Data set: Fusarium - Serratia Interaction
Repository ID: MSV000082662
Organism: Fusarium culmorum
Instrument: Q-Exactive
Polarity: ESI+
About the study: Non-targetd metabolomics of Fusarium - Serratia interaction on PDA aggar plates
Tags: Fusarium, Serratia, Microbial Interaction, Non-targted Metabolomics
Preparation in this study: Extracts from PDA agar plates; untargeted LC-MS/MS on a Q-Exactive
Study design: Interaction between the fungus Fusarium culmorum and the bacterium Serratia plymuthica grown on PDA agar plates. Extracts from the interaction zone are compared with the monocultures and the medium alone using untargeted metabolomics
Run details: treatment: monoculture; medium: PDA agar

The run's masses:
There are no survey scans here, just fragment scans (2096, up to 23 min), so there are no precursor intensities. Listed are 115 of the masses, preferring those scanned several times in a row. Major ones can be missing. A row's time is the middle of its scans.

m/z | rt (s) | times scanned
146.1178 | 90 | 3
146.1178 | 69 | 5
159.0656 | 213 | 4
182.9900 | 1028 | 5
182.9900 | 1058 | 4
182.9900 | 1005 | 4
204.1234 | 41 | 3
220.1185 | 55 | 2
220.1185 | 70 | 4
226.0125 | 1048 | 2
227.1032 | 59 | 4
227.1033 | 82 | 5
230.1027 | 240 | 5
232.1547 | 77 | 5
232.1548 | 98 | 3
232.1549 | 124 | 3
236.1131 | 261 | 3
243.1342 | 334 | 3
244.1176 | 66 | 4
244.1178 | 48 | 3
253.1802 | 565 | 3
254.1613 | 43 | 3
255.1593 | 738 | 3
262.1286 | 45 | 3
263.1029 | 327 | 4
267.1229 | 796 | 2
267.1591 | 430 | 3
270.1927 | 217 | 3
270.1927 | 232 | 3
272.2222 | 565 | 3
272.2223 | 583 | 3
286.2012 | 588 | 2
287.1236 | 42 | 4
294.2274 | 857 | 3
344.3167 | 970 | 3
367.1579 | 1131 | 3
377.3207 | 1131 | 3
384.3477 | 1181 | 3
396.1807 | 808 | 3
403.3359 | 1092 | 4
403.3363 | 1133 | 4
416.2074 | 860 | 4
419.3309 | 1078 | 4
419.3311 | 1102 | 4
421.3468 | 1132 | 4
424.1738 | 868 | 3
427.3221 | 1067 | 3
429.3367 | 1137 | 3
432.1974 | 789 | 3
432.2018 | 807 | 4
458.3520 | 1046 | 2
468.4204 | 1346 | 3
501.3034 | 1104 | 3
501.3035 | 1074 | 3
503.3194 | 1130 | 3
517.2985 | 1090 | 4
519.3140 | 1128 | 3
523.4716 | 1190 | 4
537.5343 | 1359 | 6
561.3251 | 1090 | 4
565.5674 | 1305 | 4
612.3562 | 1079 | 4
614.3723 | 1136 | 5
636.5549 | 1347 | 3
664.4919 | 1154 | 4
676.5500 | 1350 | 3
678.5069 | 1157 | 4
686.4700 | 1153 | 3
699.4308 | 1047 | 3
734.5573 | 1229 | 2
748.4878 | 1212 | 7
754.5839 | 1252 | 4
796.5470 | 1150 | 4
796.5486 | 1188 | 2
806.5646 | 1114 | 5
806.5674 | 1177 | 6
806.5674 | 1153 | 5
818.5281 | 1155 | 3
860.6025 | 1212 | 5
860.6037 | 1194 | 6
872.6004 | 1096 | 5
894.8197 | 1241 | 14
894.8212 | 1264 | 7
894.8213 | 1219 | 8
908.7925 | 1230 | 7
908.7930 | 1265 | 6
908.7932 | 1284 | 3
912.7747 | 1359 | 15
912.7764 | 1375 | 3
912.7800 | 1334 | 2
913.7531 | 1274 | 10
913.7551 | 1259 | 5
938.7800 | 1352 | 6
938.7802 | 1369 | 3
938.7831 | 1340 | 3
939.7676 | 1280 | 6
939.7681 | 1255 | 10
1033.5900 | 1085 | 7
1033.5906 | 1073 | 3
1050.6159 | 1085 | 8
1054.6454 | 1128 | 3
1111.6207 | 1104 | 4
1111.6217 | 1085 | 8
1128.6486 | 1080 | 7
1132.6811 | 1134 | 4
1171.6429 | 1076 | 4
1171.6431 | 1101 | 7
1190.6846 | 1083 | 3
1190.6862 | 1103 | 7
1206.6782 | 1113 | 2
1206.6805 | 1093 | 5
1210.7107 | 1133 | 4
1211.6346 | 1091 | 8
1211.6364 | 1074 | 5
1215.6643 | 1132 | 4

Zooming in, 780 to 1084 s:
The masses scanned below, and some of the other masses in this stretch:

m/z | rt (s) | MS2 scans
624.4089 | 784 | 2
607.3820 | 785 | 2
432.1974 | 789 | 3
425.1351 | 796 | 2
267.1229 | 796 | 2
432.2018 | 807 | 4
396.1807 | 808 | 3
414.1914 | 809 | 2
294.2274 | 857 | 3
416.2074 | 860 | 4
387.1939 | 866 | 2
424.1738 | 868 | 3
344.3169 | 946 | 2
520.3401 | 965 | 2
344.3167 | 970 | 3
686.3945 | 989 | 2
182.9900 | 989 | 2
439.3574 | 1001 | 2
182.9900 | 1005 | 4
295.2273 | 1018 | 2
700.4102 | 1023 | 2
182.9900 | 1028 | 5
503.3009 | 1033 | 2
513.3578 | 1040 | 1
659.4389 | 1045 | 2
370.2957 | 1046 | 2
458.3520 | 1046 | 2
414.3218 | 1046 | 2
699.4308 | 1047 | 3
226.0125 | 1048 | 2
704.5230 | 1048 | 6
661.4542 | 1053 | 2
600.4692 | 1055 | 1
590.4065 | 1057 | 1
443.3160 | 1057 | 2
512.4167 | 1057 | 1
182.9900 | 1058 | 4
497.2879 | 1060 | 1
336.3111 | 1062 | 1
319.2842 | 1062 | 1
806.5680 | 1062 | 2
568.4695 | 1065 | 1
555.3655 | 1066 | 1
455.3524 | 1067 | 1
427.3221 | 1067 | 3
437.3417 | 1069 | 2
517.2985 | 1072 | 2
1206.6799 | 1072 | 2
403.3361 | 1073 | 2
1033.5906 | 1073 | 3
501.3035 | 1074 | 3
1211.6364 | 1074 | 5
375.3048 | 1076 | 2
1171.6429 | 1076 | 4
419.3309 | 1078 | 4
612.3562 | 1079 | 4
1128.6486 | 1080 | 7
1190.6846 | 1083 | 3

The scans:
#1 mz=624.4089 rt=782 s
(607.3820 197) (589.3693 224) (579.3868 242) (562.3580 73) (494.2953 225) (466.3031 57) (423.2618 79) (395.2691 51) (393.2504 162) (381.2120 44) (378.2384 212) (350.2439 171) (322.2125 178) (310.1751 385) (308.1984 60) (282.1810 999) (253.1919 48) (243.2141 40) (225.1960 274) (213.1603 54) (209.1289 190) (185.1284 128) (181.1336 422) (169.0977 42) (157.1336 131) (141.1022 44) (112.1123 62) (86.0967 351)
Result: Assigned product ions: 282.1810 C14H24N3O3+, 225.1960 C13H25N2O+, 181.1336 C10H17N2O+, 86.0967 C5H12N+. C30H54N7O7+; most likely C30H50N6O7 as [M+NH4]+. No structure assigned. Likely class: Carboxylic acids and derivatives.
Possible structures for C30H50N6O7 [M+NH4]+ (probability):
  fusahexin, CC(C)CC1NC(=O)C(C)NC(=O)C(CC(C)C)NC(=O)C(CC(C)C)NC(=O)C2CCC3OC(C)C(NC1=O)C(=O)N32, p=23%
  something else, p=77%

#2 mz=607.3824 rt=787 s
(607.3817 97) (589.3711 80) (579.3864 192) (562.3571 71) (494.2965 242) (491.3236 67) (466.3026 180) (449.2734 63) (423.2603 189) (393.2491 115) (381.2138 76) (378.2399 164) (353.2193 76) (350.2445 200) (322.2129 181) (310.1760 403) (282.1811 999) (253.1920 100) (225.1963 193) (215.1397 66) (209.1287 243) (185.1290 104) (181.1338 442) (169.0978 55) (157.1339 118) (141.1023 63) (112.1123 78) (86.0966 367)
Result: Appears at about the same time as scan 1, and the two masses fit one molecule, C30H50N6O7, as [M+NH4]+ there and [M+H]+ here. Neutral losses: CO to 579.3864. Fragments: 310.1760 C15H24N3O4+, 282.1811 C14H24N3O3+, 181.1338 C10H17N2O+, 86.0966 C5H12N+. Tentatively fusahexin, CC(C)CC1NC(=O)C(C)NC(=O)C(CC(C)C)NC(=O)C(CC(C)C)NC(=O)C2CCC3OC(C)C(NC1=O)C(=O)N32 or a related isomer (C30H50N6O7, [M+H]+). Likely class: Carboxylic acids and derivatives.
Possible structures for C30H50N6O7 [M+H]+ (probability):
  fusahexin, CC(C)CC1NC(=O)C(C)NC(=O)C(CC(C)C)NC(=O)C(CC(C)C)NC(=O)C2CCC3OC(C)C(NC1=O)C(=O)N32, p=39%
  something else, p=61%

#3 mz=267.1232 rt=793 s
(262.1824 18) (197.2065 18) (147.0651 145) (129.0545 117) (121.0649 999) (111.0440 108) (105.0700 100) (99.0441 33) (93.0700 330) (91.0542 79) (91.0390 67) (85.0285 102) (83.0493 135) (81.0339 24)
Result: The ion is C14H19O5+.

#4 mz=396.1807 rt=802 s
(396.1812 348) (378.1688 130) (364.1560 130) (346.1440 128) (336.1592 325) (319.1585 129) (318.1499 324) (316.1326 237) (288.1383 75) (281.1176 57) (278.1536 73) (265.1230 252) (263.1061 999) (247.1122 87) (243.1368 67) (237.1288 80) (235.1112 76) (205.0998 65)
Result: The ion is C23H26NO5+.

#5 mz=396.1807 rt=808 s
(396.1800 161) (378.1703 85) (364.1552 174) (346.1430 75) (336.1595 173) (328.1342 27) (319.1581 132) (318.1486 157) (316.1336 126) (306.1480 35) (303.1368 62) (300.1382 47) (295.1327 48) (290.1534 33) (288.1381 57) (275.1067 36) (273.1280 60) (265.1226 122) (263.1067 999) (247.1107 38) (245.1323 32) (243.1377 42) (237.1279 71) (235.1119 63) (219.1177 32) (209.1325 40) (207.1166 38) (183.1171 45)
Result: Neutral losses: CH4O to 364.1552, C2H4O2 to 336.1595. C23H26NO5+; most likely C23H25NO5 as [M+H]+. No structure assigned.

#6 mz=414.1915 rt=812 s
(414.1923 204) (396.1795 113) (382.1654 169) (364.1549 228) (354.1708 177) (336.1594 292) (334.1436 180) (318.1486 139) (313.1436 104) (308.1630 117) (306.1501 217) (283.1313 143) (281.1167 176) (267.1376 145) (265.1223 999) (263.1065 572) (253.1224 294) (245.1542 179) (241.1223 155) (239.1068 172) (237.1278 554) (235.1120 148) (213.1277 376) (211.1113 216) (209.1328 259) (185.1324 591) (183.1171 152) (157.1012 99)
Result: Fragments: 265.1223 C18H17O2+, 185.1324 C14H17+. The ion is C23H28NO6+.

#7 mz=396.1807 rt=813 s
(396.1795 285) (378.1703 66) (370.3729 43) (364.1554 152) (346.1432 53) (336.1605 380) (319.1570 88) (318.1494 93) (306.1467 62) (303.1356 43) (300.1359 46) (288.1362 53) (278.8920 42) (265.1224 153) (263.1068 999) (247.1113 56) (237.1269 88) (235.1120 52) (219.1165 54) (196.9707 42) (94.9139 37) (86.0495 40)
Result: The ion is C23H26NO5+.

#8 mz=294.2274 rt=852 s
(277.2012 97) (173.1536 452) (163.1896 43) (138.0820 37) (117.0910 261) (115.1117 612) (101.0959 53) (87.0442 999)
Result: C14H32NO5+; most likely C14H28O5 as [M+NH4]+. No structure assigned.
Possible structures for C14H28O5 [M+NH4]+ (probability):
  2-[2-(2-butoxypropoxy)propoxy]propyl formate, CCCCOC(C)COC(C)COC(C)COC=O, p=9%
  CCCCOCC(C)OCC(C)OCC(C)OC=O (in silico), p=7%
  CCCCOCCCOCCCOCCCOC=O (in silico), p=3%
  2-[2-(2-butan-2-yloxypropoxy)propoxy]propyl formate, CCC(C)OC(C)COC(C)COC(C)COC=O, p=3%
  something else, p=78%

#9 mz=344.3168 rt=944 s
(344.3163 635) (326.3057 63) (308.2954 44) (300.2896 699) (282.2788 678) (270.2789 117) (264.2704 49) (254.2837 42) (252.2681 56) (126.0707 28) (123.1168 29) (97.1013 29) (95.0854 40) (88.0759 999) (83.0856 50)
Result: The ion is C20H42NO3+.

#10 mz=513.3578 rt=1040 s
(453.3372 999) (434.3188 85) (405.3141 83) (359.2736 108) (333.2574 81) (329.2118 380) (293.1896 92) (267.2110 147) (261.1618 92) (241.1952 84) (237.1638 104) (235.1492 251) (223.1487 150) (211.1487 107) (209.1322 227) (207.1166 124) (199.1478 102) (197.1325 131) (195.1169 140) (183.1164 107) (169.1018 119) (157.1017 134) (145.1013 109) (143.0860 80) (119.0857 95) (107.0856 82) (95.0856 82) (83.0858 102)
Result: Neutral losses: C2H4O2 to 453.3372. Fragments: 453.3372 C30H45O3+, 329.2118 C21H29O3+, 267.2110 C20H27+, 235.1492 C18H19+, 223.1487 C17H19+, 209.1322 C16H17+. Best ion formula, uncertain: C32H49O5+.
Possible structures (probability):
  C=C(CCC(C)C1CC=C2C3=C(C(O)C(OC(C)=O)C21C)C1(C)CC(O)C(O)C(C)(CO)C1CC3)C(C)C as [M+H-H2O]+, p=9%
  C=C(CCC(C)C1CC=C2C3=C(C(=O)C(OC(C)=O)C21C)C1(C)CC(O)C(O)C(C)(C)C1CC3)C(C)C as [M+H]+, p=7%
  3-O-Acetyl-16alpha-hydroxydehydrotrametenolic acid, CC(=O)OC1CCC2(C)C3=CCC4(C)C(C(CCC=C(C)C)C(=O)O)C(O)CC4(C)C3=CCC2C1(C)C as [M+H]+, p=4%
  something else, p=80%

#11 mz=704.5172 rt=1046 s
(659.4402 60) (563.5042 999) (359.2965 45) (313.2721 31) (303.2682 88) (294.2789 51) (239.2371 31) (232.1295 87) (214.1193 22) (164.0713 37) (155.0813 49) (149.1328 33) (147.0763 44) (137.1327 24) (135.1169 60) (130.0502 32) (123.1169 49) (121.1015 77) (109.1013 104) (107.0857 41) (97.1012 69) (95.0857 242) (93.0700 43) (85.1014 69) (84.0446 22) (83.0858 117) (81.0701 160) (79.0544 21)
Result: Low-mass fragments fit 121.1015 C9H13+, 109.1013 C8H13+, 95.0857 C7H11+, 83.0858 C6H11+, 81.0701 C6H9+. No confident formula. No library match.

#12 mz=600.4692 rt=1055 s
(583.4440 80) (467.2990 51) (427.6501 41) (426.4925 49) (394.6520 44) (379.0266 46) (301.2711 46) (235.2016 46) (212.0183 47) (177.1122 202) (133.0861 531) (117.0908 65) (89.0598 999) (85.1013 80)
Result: Tentative: Polidocanol (C30H62O10, [M+NH4]+), CCCCCCCCCCCCOCCOCCOCCOCCOCCOCCOCCOCCOCCO, or a close isomer. Chain isomers are possible. Belongs to Organic oxygen compounds > Organooxygen compounds.

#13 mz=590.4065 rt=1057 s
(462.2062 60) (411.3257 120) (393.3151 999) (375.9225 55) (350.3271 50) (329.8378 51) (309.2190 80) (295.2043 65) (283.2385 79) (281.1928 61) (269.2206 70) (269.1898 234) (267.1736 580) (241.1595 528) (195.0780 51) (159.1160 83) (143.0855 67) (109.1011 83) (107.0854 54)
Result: C34H56NO7+; most likely C34H52O7 as [M+NH4]+. No structure assigned.

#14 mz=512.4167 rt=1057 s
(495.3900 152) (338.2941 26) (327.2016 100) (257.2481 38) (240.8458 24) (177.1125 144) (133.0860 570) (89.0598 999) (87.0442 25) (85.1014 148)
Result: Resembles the [M+NH4]+ spectrum of Polidocanol (CCCCCCCCCCCCOCCOCCOCCOCCOCCOCCOCCOCCOCCO, m/z 600.4681); the precursor differs by -C4H8O2. That gives C26H54O8 ([M+NH4]+). The scaffold is a hypothesis.

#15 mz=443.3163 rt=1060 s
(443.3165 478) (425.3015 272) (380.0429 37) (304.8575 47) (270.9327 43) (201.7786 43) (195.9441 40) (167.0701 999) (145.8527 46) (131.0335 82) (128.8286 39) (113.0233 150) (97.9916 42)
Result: The ion is C28H43O4+. This scan alone may not settle the call.

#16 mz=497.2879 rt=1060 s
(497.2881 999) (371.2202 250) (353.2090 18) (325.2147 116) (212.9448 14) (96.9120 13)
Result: The ion is C28H42NaO6+.

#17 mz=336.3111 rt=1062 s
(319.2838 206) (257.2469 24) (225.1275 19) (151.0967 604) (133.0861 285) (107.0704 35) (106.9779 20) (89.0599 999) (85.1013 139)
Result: Neutral losses: NH3 to 319.2838. Assigned product ions: 319.2838 C18H39O4+, 151.0967 C6H15O4+, 85.1013 C6H13+. [M+NH4]+ of C18H38O4; probably Triethylene Glycol Monododecyl Ether, CCCCCCCCCCCCOCCOCCOCCO or a near isomer.

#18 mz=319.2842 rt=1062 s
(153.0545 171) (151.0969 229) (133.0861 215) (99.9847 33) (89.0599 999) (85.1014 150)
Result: Elutes with scan 17, and together they fit one molecule, C18H38O4, as [M+NH4]+ there and [M+H]+ here. That would make the ion C18H39O4+.

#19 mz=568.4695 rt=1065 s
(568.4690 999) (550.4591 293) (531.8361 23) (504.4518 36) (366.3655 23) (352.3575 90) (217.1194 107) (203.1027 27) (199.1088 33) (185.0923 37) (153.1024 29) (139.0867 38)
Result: Fragment formulas: 550.4591 C32H60N3O4+, 352.3575 C23H46NO+, 217.1194 C9H17N2O4+. Best formula C32H61N3O5 as [M+H]+; not identified further.

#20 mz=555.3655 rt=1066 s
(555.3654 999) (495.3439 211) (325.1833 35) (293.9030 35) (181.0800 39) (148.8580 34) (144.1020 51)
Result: Neutral losses: C2H4O2 to 495.3439. Best ion formula, uncertain: C32H52NaO6+.

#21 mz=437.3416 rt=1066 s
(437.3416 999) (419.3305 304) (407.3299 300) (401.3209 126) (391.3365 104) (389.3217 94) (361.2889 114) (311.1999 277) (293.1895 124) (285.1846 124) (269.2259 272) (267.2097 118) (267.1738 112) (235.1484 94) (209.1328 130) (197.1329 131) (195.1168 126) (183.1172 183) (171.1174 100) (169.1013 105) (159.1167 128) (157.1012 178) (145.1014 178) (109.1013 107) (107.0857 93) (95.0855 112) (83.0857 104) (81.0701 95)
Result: The ion is C30H45O2+.

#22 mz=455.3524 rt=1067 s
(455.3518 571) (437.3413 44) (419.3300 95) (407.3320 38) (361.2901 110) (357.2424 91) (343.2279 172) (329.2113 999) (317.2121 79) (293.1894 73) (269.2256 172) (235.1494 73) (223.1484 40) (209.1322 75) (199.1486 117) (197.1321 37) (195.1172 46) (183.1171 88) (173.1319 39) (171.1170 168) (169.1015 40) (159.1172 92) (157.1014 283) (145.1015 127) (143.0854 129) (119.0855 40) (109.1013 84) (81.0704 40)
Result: Fragment formulas: 329.2113 C21H29O3+, 269.2256 C20H29+, 157.1014 C12H13+. The ion is C30H47O3+.

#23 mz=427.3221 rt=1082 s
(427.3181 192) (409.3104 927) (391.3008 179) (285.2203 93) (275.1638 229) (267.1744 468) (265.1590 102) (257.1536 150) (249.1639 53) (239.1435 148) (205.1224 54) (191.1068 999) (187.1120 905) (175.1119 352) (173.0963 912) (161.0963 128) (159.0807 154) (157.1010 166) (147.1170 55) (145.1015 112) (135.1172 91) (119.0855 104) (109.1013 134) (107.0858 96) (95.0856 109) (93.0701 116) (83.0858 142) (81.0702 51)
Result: The ion is C28H43O3+.

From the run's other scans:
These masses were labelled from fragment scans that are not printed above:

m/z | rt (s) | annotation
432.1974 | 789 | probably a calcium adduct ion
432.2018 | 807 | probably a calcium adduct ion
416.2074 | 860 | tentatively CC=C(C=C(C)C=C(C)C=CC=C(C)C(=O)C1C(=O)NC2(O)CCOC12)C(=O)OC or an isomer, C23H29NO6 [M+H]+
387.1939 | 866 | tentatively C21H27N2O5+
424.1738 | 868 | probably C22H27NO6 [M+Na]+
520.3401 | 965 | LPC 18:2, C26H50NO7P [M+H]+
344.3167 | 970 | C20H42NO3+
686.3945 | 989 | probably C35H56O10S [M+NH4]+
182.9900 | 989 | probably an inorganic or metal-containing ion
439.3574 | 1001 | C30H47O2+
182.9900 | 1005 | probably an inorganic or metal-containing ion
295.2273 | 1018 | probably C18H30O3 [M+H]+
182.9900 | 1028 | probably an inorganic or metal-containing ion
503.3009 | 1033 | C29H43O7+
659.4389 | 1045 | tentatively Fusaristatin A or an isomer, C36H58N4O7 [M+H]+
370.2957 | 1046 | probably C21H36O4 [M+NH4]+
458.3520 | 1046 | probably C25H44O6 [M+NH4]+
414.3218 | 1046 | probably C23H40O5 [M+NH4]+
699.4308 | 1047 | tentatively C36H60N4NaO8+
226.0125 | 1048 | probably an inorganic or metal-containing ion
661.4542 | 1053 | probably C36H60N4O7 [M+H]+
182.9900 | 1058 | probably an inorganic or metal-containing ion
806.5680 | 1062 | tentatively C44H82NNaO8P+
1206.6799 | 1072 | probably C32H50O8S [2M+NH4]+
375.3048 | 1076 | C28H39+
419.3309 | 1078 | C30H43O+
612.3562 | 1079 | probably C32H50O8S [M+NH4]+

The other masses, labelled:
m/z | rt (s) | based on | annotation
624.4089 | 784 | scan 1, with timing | probably [M+NH4]+ of the molecule that gives 607.3820 (tentatively fusahexin or an isomer)
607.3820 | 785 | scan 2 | tentatively fusahexin or an isomer, C30H50N6O7 [M+H]+
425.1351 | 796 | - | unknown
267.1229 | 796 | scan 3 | C14H19O5+
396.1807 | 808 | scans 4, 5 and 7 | probably C23H25NO5 [M+H]+
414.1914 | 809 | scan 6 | C23H28NO6+
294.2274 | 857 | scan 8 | probably C14H28O5 [M+NH4]+
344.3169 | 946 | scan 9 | C20H42NO3+
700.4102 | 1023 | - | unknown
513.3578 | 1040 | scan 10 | tentatively C32H49O5+
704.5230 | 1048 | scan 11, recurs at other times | unknown (perhaps background, or a peak's tail)
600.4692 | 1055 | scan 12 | tentatively Polidocanol or an isomer, C30H62O10 [M+NH4]+, usually a lab contaminant
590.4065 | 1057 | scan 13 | probably C34H52O7 [M+NH4]+
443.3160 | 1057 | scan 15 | probably C28H43O4+
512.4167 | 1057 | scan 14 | probably C26H54O8 [M+NH4]+
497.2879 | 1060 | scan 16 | C28H42NaO6+
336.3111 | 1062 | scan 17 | likely Triethylene Glycol Monododecyl Ether or an isomer, C18H38O4 [M+NH4]+, usually a lab contaminant
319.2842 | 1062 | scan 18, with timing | probably [M+H]+ of the molecule that gives 336.3111 (likely Triethylene Glycol Monododecyl Ether or an isomer), usually a lab contaminant
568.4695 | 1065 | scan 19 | probably C32H61N3O5 [M+H]+
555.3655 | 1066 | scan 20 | tentatively C32H52NaO6+
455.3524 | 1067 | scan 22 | C30H47O3+
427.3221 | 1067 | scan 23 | C28H43O3+
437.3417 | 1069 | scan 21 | C30H45O2+
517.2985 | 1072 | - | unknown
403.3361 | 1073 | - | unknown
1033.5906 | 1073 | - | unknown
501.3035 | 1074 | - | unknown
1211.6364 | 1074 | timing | probably [2M+Na]+ of the molecule that gives 1206.6799 (C32H50O8S)
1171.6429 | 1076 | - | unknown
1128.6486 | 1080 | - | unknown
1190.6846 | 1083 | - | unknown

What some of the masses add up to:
- At 785 s, 2 masses probably come from one molecule, tentatively fusahexin or an isomer (C30H50N6O7): 607.3820 [M+H]+ and 624.4089 [M+NH4]+.
- At 1062 s, 2 masses probably come from one molecule, likely Triethylene Glycol Monododecyl Ether or an isomer (C18H38O4), usually a lab contaminant: 336.3111 [M+NH4]+ and 319.2842 [M+H]+.
- At 1072 s, 2 masses probably come from one molecule, C32H50O8S: 1206.6799 [2M+NH4]+ and 1211.6364 [2M+Na]+.